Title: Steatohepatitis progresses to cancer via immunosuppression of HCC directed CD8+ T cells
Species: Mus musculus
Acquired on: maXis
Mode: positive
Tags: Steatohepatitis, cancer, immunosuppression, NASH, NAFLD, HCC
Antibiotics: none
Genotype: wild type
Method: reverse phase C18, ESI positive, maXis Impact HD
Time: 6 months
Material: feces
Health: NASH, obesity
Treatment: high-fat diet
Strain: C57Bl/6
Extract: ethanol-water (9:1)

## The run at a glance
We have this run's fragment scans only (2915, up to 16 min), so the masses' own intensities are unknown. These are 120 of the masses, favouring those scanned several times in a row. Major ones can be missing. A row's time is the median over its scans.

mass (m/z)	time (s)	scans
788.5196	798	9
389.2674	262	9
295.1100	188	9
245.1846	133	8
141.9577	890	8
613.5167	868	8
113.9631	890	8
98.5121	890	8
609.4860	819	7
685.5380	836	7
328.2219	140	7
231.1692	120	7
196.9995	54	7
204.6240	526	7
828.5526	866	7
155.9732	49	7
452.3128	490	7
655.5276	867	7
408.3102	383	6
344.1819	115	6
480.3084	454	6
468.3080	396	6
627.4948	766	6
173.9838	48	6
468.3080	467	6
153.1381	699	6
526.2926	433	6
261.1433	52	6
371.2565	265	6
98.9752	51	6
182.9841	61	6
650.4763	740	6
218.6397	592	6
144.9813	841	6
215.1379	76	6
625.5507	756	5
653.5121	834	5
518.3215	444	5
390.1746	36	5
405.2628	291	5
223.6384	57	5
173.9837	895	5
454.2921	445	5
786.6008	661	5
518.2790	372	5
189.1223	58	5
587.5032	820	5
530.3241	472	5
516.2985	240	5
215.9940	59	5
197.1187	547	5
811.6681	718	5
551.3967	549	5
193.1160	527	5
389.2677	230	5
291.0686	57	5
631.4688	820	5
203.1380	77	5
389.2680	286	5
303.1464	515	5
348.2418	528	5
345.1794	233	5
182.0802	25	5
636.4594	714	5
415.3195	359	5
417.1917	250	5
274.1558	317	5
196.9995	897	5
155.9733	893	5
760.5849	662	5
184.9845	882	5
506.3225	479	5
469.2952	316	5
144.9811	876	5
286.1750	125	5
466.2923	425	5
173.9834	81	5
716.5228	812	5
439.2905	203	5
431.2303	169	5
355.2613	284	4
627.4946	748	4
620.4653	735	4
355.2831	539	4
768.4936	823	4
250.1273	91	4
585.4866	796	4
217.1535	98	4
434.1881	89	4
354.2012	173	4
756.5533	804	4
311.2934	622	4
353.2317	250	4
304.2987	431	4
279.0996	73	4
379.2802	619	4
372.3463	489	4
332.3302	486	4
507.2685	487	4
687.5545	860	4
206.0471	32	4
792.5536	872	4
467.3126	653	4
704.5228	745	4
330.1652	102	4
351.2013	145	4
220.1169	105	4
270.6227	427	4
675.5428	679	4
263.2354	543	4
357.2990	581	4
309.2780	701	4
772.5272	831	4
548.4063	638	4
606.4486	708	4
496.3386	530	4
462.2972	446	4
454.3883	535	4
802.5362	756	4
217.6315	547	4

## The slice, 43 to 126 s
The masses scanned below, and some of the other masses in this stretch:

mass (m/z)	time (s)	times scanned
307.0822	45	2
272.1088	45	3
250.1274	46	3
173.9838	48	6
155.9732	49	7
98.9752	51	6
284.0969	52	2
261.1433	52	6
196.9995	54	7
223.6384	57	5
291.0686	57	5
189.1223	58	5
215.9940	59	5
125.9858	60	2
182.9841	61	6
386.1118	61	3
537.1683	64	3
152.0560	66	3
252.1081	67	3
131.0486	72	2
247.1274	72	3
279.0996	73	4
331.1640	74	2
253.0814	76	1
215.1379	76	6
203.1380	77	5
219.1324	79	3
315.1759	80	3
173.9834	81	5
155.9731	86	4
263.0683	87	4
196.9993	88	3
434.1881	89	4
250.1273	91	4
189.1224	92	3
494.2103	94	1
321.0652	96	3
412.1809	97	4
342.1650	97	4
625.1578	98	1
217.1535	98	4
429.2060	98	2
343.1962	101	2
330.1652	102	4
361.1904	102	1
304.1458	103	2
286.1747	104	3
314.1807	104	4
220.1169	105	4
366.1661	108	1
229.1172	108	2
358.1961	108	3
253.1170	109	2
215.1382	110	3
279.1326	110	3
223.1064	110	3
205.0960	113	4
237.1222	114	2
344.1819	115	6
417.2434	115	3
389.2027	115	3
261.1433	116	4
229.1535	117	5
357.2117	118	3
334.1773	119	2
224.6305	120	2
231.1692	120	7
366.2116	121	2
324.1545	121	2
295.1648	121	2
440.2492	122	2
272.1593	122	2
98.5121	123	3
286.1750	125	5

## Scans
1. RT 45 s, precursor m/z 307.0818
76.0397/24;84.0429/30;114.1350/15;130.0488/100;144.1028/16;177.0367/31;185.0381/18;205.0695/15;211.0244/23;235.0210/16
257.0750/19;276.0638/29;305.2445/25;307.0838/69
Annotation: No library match. No confident formula. Fragments with one fitting formula: 144.1028 C7H14NO2+, 76.0397 C2H6NO2+.

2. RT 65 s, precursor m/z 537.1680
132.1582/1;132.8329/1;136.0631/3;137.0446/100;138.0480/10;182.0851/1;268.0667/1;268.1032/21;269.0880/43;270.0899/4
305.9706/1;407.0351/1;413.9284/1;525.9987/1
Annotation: Ion formula C20H25N8O10+; adduct and structure open. Likely class: Purine nucleosides.

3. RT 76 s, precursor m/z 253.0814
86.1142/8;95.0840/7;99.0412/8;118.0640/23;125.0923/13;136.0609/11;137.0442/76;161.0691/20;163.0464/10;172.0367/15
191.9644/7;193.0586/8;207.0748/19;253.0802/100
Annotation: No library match. Candidate ion formulas, none certain: C11H13N2O5+ 0.96. Top candidate: [M+H]+ of C11H12N2O5. Under C11H13N2O5+: assigned product ions: 207.0748 C10H11N2O3+, 193.0586 C9H9N2O3+, 161.0691 C9H9N2O+, 137.0442 C4H9O5+, 118.0640 C8H8N+, 95.0840 C7H11+. Losses from the precursor: CH2O2 to 207.0748.

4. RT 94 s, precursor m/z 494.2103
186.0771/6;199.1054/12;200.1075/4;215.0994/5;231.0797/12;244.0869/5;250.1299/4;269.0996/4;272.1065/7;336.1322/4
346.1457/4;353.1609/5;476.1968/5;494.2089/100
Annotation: Ion C25H26F2N7O2+; neutral C25H25F2N7O2, RDBE 16; structure open.
Peaks: 494.2089 C25H26F2N7O2+ (precursor); 476.1968 C25H24F2N7O+ (H2O lost); 250.1299 C11H16N5O2+; 215.0994 C10H13F2N2O+

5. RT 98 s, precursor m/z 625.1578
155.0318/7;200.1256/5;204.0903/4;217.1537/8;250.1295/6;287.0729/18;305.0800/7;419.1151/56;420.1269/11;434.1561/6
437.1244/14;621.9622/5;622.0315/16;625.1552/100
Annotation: Tentative composition C22H34NaO19+.
Peaks: 625.1552 C22H34NaO19+ (precursor); 217.1537 C13H22NaO+; 155.0318 C5H8NaO4+
Structure candidates for C22H34O19 [M+Na]+, most likely first: Ribocitrin, O=C(O)CCC(CC(=O)O)(OC1OC(CO)C(OC2OC(CO)C(O)C2OC2OC(CO)C(O)C2O)C1O)C(=O)O: 0.32; O=C(O)CCC(CC(=O)O)(OC1OC(CO)C(OC2OC(CO)C(O)C2O)C1OC1OC(CO)C(O)C1O)C(=O)O: 0.09; something else: 0.59

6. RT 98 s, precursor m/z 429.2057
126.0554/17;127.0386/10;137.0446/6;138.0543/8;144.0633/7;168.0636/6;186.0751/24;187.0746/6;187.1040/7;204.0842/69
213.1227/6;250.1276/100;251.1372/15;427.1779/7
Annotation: Likely formula C16H29NO11 ([M+NH4]+, ion C16H33N2O11+). Likely class: Organooxygen compounds.
Peaks: 251.1372 C13H19N2O3+; 250.1276 C10H20NO6+; 213.1227 C10H17N2O3+; 204.0842 C8H14NO5+; 187.0746 C12H11O2+; 186.0751 C8H12NO4+; 168.0636 C8H10NO3+; 138.0543 C7H8NO2+; 137.0446 C4H9O5+; 127.0386 C6H7O3+; 126.0554 C6H8NO2+
Structure candidates for C16H29NO11 [M+NH4]+, most likely first: CCOC1OC(CO)C(O)C(OC2OC(CO)C(O)C(O)C2O)C1NC(C)=O (in silico): 0.19; something else: 0.81

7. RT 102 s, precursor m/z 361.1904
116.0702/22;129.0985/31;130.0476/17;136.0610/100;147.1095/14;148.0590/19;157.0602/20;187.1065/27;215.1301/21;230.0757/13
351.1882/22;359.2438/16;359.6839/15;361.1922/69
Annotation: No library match. No confident formula. Fragments with one fitting formula: 116.0702 C5H10NO2+.

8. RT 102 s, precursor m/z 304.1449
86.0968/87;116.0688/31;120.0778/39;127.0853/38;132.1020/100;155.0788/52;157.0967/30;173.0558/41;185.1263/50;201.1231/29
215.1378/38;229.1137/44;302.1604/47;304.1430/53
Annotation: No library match. No confident formula. Losses from the precursor: C2H5NO2 to 229.1137. Fragments with one fitting formula: 116.0688 C5H10NO2+, 86.0968 C5H12N+. Often a marker: 86.0968 (leucine or isoleucine immonium); isomers are possible.

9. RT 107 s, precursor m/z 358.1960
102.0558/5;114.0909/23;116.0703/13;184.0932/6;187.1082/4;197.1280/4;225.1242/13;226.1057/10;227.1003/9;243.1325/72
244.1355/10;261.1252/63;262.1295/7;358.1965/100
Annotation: Likely formula C16H27N3O6 ([M+H]+, ion C16H28N3O6+).
Peaks: 358.1965 C16H28N3O6+ (precursor); 243.1325 C11H19N2O4+; 227.1003 C10H15N2O4+; 226.1057 C11H16NO4+; 225.1242 C11H17N2O3+; 197.1280 C10H17N2O2+; 187.1082 C8H15N2O3+; 184.0932 C4H14N3O5+; 116.0703 C5H10NO2+; 114.0909 C6H12NO+; 102.0558 C4H8NO2+

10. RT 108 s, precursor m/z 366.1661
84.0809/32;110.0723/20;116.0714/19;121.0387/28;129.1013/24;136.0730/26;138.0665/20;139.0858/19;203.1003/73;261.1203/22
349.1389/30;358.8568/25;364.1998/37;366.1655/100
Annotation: Tentative composition C15H25N3NaO6+. This ion alone may not settle the call.
Peaks: 366.1655 C15H25N3NaO6+ (precursor); 349.1389 C15H22N2NaO6+ (NH3 lost); 139.0858 C7H11N2O+; 138.0665 C6H8N3O+; 136.0730 C6H11NNaO+; 129.1013 C6H13N2O+; 121.0387 C6H5N2O+; 116.0714 C5H10NO2+; 84.0809 C5H10N+

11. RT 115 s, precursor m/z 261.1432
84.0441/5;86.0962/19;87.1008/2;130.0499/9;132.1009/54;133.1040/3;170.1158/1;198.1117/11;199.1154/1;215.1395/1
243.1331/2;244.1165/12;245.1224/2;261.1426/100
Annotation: Level 2: gamma-Glutamylleucine | C11H20N2O5 | [M+H]+ | CC(C)CC(N=C(O)CCC(N)C(=O)O)C(=O)O A positional isomer or stereoisomer could give the same spectrum.
Peaks: 261.1426 C11H21N2O5+ (precursor); 244.1165 C11H18NO5+ (NH3 lost); 243.1331 C11H19N2O4+ (H2O lost); 198.1117 C10H16NO3+ (CH5NO2 lost); 170.1158 C9H16NO2+ (C2H5NO3 lost); 132.1009 C6H14NO2+; 130.0499 C5H8NO3+; 86.0962 C5H12N+; 84.0441 C4H6NO+

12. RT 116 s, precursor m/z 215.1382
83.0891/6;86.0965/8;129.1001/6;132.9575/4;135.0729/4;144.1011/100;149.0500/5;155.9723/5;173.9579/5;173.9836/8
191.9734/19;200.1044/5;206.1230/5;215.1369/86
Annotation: Tentative composition C10H19N2O3+. Likely class: Carboxylic acids and derivatives.
Peaks: 215.1369 C10H19N2O3+ (precursor); 144.1011 C7H14NO2+ (C3H5NO lost); 86.0965 C5H12N+

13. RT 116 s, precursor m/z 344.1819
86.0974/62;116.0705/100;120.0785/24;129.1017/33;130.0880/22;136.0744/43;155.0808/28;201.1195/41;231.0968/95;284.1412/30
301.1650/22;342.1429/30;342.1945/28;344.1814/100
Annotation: Tentative composition C15H26N3O6+.
Peaks: 344.1814 C15H26N3O6+ (precursor); 231.0968 C9H15N2O5+; 155.0808 C7H11N2O2+; 136.0744 C8H10NO+; 129.1017 C6H13N2O+; 116.0705 C5H10NO2+; 86.0974 C5H12N+
Structure candidates for C15H25N3O6 [M+H]+, most likely first: Leu-Asp-Pro, CC(C)CC(N)C(=O)NC(CC(=O)O)C(=O)N1CCCC1C(=O)O: 0.21; Ile-Asp-Pro, CCC(C)C(N)C(=O)NC(CC(=O)O)C(=O)N1CCCC1C(=O)O: 0.11; Asp-Leu-Pro, CC(C)CC(NC(=O)C(N)CC(=O)O)C(=O)N1CCCC1C(=O)O: 0.04; something else: 0.64

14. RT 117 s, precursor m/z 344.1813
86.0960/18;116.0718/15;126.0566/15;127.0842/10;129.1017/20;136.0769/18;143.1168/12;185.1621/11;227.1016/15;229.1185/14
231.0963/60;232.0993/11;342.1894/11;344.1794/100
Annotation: Likely formula C15H25N3O6 ([M+H]+, ion C15H26N3O6+). A better scan would help confirm this.
Peaks: 344.1794 C15H26N3O6+ (precursor); 231.0963 C9H15N2O5+; 229.1185 C10H17N2O4+; 227.1016 C10H15N2O4+; 143.1168 C7H15N2O+; 129.1017 C6H13N2O+; 86.0960 C5H12N+
Structure candidates for C15H25N3O6 [M+H]+, most likely first: Glu-Val-Pro, CC(C)C(NC(=O)C(N)CCC(=O)O)C(=O)N1CCCC1C(=O)O: 0.14; something else: 0.86

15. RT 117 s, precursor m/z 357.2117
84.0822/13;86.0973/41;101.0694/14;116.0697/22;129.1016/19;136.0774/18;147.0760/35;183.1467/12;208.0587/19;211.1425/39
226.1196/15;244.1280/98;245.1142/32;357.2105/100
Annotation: Likely formula C16H28N4O5 ([M+H]+, ion C16H29N4O5+). A better scan would help confirm this.
Peaks: 357.2105 C16H29N4O5+ (precursor); 244.1280 C10H18N3O4+; 211.1425 C11H19N2O2+; 147.0760 C5H11N2O3+; 129.1016 C6H13N2O+; 116.0697 C5H10NO2+; 101.0694 C4H9N2O+; 86.0973 C5H12N+

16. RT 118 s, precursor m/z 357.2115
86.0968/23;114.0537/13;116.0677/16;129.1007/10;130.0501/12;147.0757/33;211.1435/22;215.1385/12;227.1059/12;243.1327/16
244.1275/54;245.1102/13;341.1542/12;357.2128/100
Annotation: Tentative composition C16H29N4O5+. A better scan would help confirm this.
Peaks: 357.2128 C16H29N4O5+ (precursor); 245.1102 C10H17N2O5+; 244.1275 C10H18N3O4+; 243.1327 C11H19N2O4+; 215.1385 C10H19N2O3+; 211.1435 C11H19N2O2+; 147.0757 C5H11N2O3+; 130.0501 C5H8NO3+; 129.1007 C6H13N2O+; 114.0537 C5H8NO2+; 86.0968 C5H12N+

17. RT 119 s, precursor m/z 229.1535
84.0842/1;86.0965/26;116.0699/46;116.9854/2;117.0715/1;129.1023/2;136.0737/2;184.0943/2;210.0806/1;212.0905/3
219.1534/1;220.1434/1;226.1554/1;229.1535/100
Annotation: Likely formula C11H20N2O3 ([M+H]+, ion C11H21N2O3+). Likely class: Carboxylic acids and derivatives. A better scan would help confirm this.
Peaks: 229.1535 C11H21N2O3+ (precursor); 116.0699 C5H10NO2+; 86.0965 C5H12N+
Structure candidates for C11H20N2O3 [M+H]+, most likely first: H-Ile-Pro-OH, CCC(C)C(N)C(=O)N1CCCC1C(=O)O: 0.07; Leucylproline, CC(C)CC(N)C(=O)N1CCCC1C(=O)O: 0.05; something else: 0.88

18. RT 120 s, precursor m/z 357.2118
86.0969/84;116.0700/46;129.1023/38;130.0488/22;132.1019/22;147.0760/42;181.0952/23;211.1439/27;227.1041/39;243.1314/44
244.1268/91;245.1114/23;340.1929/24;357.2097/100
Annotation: Tentative composition C16H29N4O5+.
Peaks: 357.2097 C16H29N4O5+ (precursor); 245.1114 C10H17N2O5+; 244.1268 C10H18N3O4+; 243.1314 C11H19N2O4+; 211.1439 C11H19N2O2+; 181.0952 C9H13N2O2+; 147.0760 C5H11N2O3+; 132.1019 C6H14NO2+; 130.0488 C5H8NO3+; 129.1023 C6H13N2O+; 116.0700 C5H10NO2+; 86.0969 C5H12N+
Structure candidates, most likely first: Leu-Gln-Pro, CC(C)CC(N)C(=O)NC(CCC(N)=O)C(=O)N1CCCC1C(=O)O as [M+H]+: 0.05; Ile-Gln-Pro, CCC(C)C(N)C(=O)NC(CCC(N)=O)C(=O)N1CCCC1C(=O)O as [M+H]+: 0.04; isoleucylaspartyllysine, CCC(C)C(N)C(=O)NC(CC(=O)O)C(=O)NC(CCCCN)C(=O)O as [M+H-H2O]+: 0.04; something else: 0.87

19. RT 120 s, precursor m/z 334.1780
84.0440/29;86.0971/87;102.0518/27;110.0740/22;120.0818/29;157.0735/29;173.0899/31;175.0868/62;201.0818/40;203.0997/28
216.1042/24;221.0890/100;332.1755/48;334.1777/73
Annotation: Tentative composition C17H24N3O4+. A better scan would help confirm this.

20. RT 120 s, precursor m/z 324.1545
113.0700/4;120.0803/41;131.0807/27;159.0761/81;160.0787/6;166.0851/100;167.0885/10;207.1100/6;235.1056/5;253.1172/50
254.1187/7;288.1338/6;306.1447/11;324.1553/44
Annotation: [M+H]+ of C15H21N3O5; probably Ala-Ser-Phe, CC(N)C(=O)NC(CO)C(=O)NC(Cc1ccccc1)C(=O)O or a near isomer.
Peaks: 324.1553 C15H22N3O5+ (precursor); 306.1447 C15H20N3O4+ (H2O lost); 288.1338 C15H18N3O3+ (2 H2O lost); 253.1172 C12H17N2O4+ (C3H5NO lost); 235.1056 C12H15N2O3+ (C3H7NO2 lost); 166.0851 C9H12NO2+; 159.0761 C6H11N2O3+; 131.0807 C5H11N2O2+; 120.0803 C8H10N+

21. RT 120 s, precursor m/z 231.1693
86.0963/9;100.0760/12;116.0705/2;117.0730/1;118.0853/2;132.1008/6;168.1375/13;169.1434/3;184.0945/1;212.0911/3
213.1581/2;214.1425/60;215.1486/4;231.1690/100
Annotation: Tentatively 2-(5-aminopentanoylamino)-4-methylpentanoic acid, CC(C)CC(NC(=O)CCCCN)C(=O)O or a related isomer (C11H22N2O3, [M+H]+). Likely class: Carboxylic acids and derivatives.
Peaks: 231.1690 C11H23N2O3+ (precursor); 214.1425 C11H20NO3+ (NH3 lost); 168.1375 C10H18NO+ (CH5NO2 lost); 132.1008 C6H14NO2+ (C5H9NO lost); 100.0760 C5H10NO+; 86.0963 C5H12N+

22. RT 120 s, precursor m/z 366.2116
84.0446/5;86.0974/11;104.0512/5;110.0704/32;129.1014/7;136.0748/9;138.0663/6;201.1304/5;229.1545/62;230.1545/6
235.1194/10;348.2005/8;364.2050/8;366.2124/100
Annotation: Tentative composition C17H28N5O4+.
Peaks: 366.2124 C17H28N5O4+ (precursor); 348.2005 C17H26N5O3+ (H2O lost); 230.1545 C15H20NO+; 229.1545 C11H21N2O3+; 138.0663 C6H8N3O+; 136.0748 C8H10NO+; 129.1014 C6H13N2O+; 110.0704 C5H8N3+; 86.0974 C5H12N+; 84.0446 C4H6NO+
Structure candidates for C17H27N5O4 [M+H]+, most likely first: CCC(C)C(NC(=O)C1CCCN1C(=O)C(N)Cc1cnc[nH]1)C(=O)O: 0.22; CC(C)CC(NC(=O)C1CCCN1C(=O)C(N)Cc1cnc[nH]1)C(=O)O: 0.11; COC(=O)C(NC(=O)C1CCCN1C(=O)C(N)Cc1cnc[nH]1)C(C)C (in silico): 0.04; CC(C)CC(NC(=O)C(N)Cc1cnc[nH]1)C(=O)N1CCCC1C(=O)O: 0.04; something else: 0.59

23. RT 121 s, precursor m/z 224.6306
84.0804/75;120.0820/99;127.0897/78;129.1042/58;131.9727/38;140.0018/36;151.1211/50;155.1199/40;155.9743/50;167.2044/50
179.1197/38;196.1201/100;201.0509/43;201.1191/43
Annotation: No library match. No confident formula.

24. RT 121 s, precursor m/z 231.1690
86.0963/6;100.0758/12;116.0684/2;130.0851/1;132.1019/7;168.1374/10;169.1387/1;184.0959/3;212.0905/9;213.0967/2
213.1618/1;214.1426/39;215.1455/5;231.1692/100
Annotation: Likely formula C11H22N2O3 ([M+H]+, ion C11H23N2O3+).
Peaks: 231.1692 C11H23N2O3+ (precursor); 214.1426 C11H20NO3+ (NH3 lost); 168.1374 C10H18NO+ (CH5NO2 lost); 132.1019 C6H14NO2+ (C5H9NO lost); 100.0758 C5H10NO+; 86.0963 C5H12N+
Structure candidates for C11H22N2O3 [M+H]+, most likely first: 2-(5-aminopentanoylamino)-4-methylpentanoic acid, CC(C)CC(NC(=O)CCCCN)C(=O)O: 0.36; 2-(5-aminopentanoylamino)-3-methylpentanoic acid, CCC(C)C(NC(=O)CCCCN)C(=O)O (in silico): 0.03; something else: 0.61

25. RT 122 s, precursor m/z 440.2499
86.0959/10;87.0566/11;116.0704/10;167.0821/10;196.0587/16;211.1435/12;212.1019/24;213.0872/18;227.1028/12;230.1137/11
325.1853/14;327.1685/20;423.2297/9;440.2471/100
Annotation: Likely formula C20H33N5O6 ([M+H]+, ion C20H34N5O6+). A better scan would help confirm this.
Peaks: 440.2471 C20H34N5O6+ (precursor); 327.1685 C19H23N2O3+; 325.1853 C15H25N4O4+; 230.1137 C9H16N3O4+; 227.1028 C10H15N2O4+; 213.0872 C9H13N2O4+; 212.1019 C9H14N3O3+; 211.1435 C11H19N2O2+; 196.0587 C9H10NO4+; 167.0821 C8H11N2O2+; 116.0704 C5H10NO2+; 86.0959 C5H12N+

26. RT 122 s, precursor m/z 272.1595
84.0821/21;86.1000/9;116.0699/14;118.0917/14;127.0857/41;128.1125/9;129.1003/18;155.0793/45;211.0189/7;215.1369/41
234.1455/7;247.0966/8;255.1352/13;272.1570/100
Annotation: Likely formula C12H21N3O4 ([M+H]+, ion C12H22N3O4+).
Peaks: 272.1570 C12H22N3O4+ (precursor); 255.1352 C12H19N2O4+ (NH3 lost); 234.1455 C9H20N3O4+ (C3H2 lost); 215.1369 C10H19N2O3+ (C2H3NO lost); 129.1003 C6H13N2O+; 127.0857 C6H11N2O+; 116.0699 C5H10NO2+

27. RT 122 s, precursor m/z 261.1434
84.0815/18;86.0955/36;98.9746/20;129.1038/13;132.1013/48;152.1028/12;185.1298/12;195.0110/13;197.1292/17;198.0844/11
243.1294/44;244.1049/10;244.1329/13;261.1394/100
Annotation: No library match. No confident formula. Losses from the precursor: C5H7NO3 to 132.1013. Fragments with one fitting formula: 86.0955 C5H12N+, 84.0815 C5H10N+. Often a marker: 86.0955 (leucine or isoleucine immonium), 84.0815 (lysine or pipecolate immonium); isomers are possible.

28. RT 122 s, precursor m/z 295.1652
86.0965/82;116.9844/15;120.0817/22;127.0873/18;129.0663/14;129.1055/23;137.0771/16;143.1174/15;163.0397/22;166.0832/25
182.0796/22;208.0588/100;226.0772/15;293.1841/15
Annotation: Likely formula C15H22N2O4 ([M+H]+, ion C15H23N2O4+). A better scan would help confirm this.
Peaks: 208.0588 C10H10NO4+ (C5H13N lost); 182.0796 C9H12NO3+; 163.0397 C9H7O3+; 143.1174 C7H15N2O+; 129.0663 C5H9N2O2+; 127.0873 C6H11N2O+; 120.0817 C8H10N+; 86.0965 C5H12N+
Structure candidates for C15H22N2O4 [M+H]+, most likely first: H-Leu-Tyr-OH, CC(C)CC(N)C(=O)NC(Cc1ccc(O)cc1)C(=O)O: 0.26; H-Tyr-Leu-OH, CC(C)CC(NC(=O)C(N)Cc1ccc(O)cc1)C(=O)O: 0.09; H-Tyr-Ile-OH, CCC(C)C(NC(=O)C(N)Cc1ccc(O)cc1)C(=O)O: 0.06; CCCCC(NC(=O)C(N)Cc1ccc(O)cc1)C(=O)O: 0.03; something else: 0.56

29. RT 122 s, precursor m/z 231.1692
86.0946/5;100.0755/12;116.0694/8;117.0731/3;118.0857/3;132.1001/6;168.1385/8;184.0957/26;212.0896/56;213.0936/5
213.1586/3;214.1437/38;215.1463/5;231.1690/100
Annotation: Likely formula C11H22N2O3 ([M+H]+, ion C11H23N2O3+).

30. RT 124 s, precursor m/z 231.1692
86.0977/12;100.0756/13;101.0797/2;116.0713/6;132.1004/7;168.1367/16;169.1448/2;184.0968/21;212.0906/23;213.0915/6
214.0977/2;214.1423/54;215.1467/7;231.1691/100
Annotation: Likely formula C11H22N2O3 ([M+H]+, ion C11H23N2O3+).
Peaks: 231.1691 C11H23N2O3+ (precursor); 214.1423 C11H20NO3+ (NH3 lost); 168.1367 C10H18NO+ (CH5NO2 lost); 132.1004 C6H14NO2+ (C5H9NO lost); 116.0713 C5H10NO2+; 100.0756 C5H10NO+

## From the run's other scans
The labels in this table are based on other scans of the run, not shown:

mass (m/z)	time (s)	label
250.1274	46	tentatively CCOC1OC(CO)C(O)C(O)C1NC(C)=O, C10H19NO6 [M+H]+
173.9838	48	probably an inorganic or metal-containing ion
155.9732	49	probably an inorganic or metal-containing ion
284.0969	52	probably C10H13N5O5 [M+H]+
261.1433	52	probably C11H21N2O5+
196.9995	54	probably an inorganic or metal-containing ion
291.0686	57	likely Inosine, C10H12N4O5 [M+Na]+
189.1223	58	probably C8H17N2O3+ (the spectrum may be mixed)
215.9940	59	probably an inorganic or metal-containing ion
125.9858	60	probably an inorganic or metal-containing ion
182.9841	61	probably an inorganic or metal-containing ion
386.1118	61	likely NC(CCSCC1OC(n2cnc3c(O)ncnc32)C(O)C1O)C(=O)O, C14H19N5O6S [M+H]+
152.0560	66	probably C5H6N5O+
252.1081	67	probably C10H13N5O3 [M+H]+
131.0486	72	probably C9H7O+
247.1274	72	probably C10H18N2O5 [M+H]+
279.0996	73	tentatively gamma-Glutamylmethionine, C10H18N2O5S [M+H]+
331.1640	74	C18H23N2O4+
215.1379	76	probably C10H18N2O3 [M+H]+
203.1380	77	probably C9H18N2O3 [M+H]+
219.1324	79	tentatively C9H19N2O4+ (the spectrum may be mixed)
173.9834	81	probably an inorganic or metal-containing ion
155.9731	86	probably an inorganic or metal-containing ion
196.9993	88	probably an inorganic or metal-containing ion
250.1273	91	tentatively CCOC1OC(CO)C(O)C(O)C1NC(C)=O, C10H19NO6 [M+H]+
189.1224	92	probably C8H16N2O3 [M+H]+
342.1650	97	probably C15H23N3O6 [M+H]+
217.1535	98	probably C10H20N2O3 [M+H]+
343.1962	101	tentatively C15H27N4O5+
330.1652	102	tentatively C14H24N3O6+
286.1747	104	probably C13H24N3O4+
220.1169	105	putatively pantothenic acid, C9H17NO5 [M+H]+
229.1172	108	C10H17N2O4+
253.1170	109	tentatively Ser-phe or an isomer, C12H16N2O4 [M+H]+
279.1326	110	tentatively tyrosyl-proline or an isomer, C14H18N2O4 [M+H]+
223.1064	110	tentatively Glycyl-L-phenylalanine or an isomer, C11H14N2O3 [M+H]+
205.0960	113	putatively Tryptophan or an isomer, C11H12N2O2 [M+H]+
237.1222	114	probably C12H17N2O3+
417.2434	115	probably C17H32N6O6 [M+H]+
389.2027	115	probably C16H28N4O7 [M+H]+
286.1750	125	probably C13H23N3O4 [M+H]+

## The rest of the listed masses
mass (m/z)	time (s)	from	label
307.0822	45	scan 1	unknown
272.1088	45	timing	probably [M+Na]+ of the molecule that gives 250.1274 (tentatively CCOC1OC(CO)C(O)C(O)C1NC(C)=O)
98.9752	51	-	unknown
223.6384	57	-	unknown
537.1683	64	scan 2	C20H25N8O10+
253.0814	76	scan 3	unknown
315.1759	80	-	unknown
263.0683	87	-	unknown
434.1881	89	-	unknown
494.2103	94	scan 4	C25H26F2N7O2+
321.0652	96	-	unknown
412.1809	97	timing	probably [M+H]+ of the molecule that gives 429.2060 (C16H29NO11)
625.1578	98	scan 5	tentatively C22H34NaO19+
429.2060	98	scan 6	probably C16H29NO11 [M+NH4]+
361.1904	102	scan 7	unknown
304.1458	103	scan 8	unknown
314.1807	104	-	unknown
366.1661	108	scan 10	tentatively C15H25N3NaO6+
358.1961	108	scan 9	probably C16H27N3O6 [M+H]+
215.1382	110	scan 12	tentatively C10H19N2O3+
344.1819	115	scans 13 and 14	probably C15H25N3O6 [M+H]+
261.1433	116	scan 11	putatively gamma-Glutamylleucine or an isomer, C11H20N2O5 [M+H]+
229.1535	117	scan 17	probably C11H20N2O3 [M+H]+
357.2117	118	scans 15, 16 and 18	probably C16H28N4O5 [M+H]+
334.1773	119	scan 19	tentatively C17H24N3O4+
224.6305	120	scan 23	unknown
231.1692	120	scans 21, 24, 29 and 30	tentatively 2-(5-aminopentanoylamino)-4-methylpentanoic acid or an isomer, C11H22N2O3 [M+H]+
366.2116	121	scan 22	tentatively C17H28N5O4+
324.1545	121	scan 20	likely Ala-Ser-Phe or an isomer, C15H21N3O5 [M+H]+
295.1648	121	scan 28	probably C15H22N2O4 [M+H]+
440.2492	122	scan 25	probably C20H33N5O6 [M+H]+
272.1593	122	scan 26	probably C12H21N3O4 [M+H]+
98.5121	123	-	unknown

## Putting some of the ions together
- At 46 s, 2 masses probably come from one molecule, tentatively CCOC1OC(CO)C(O)C(O)C1NC(C)=O (C10H19NO6): 250.1274 [M+H]+ and 272.1088 [M+Na]+.
- At 98 s, 2 masses probably come from one molecule, C16H29NO11: 429.2060 [M+NH4]+ and 412.1809 [M+H]+.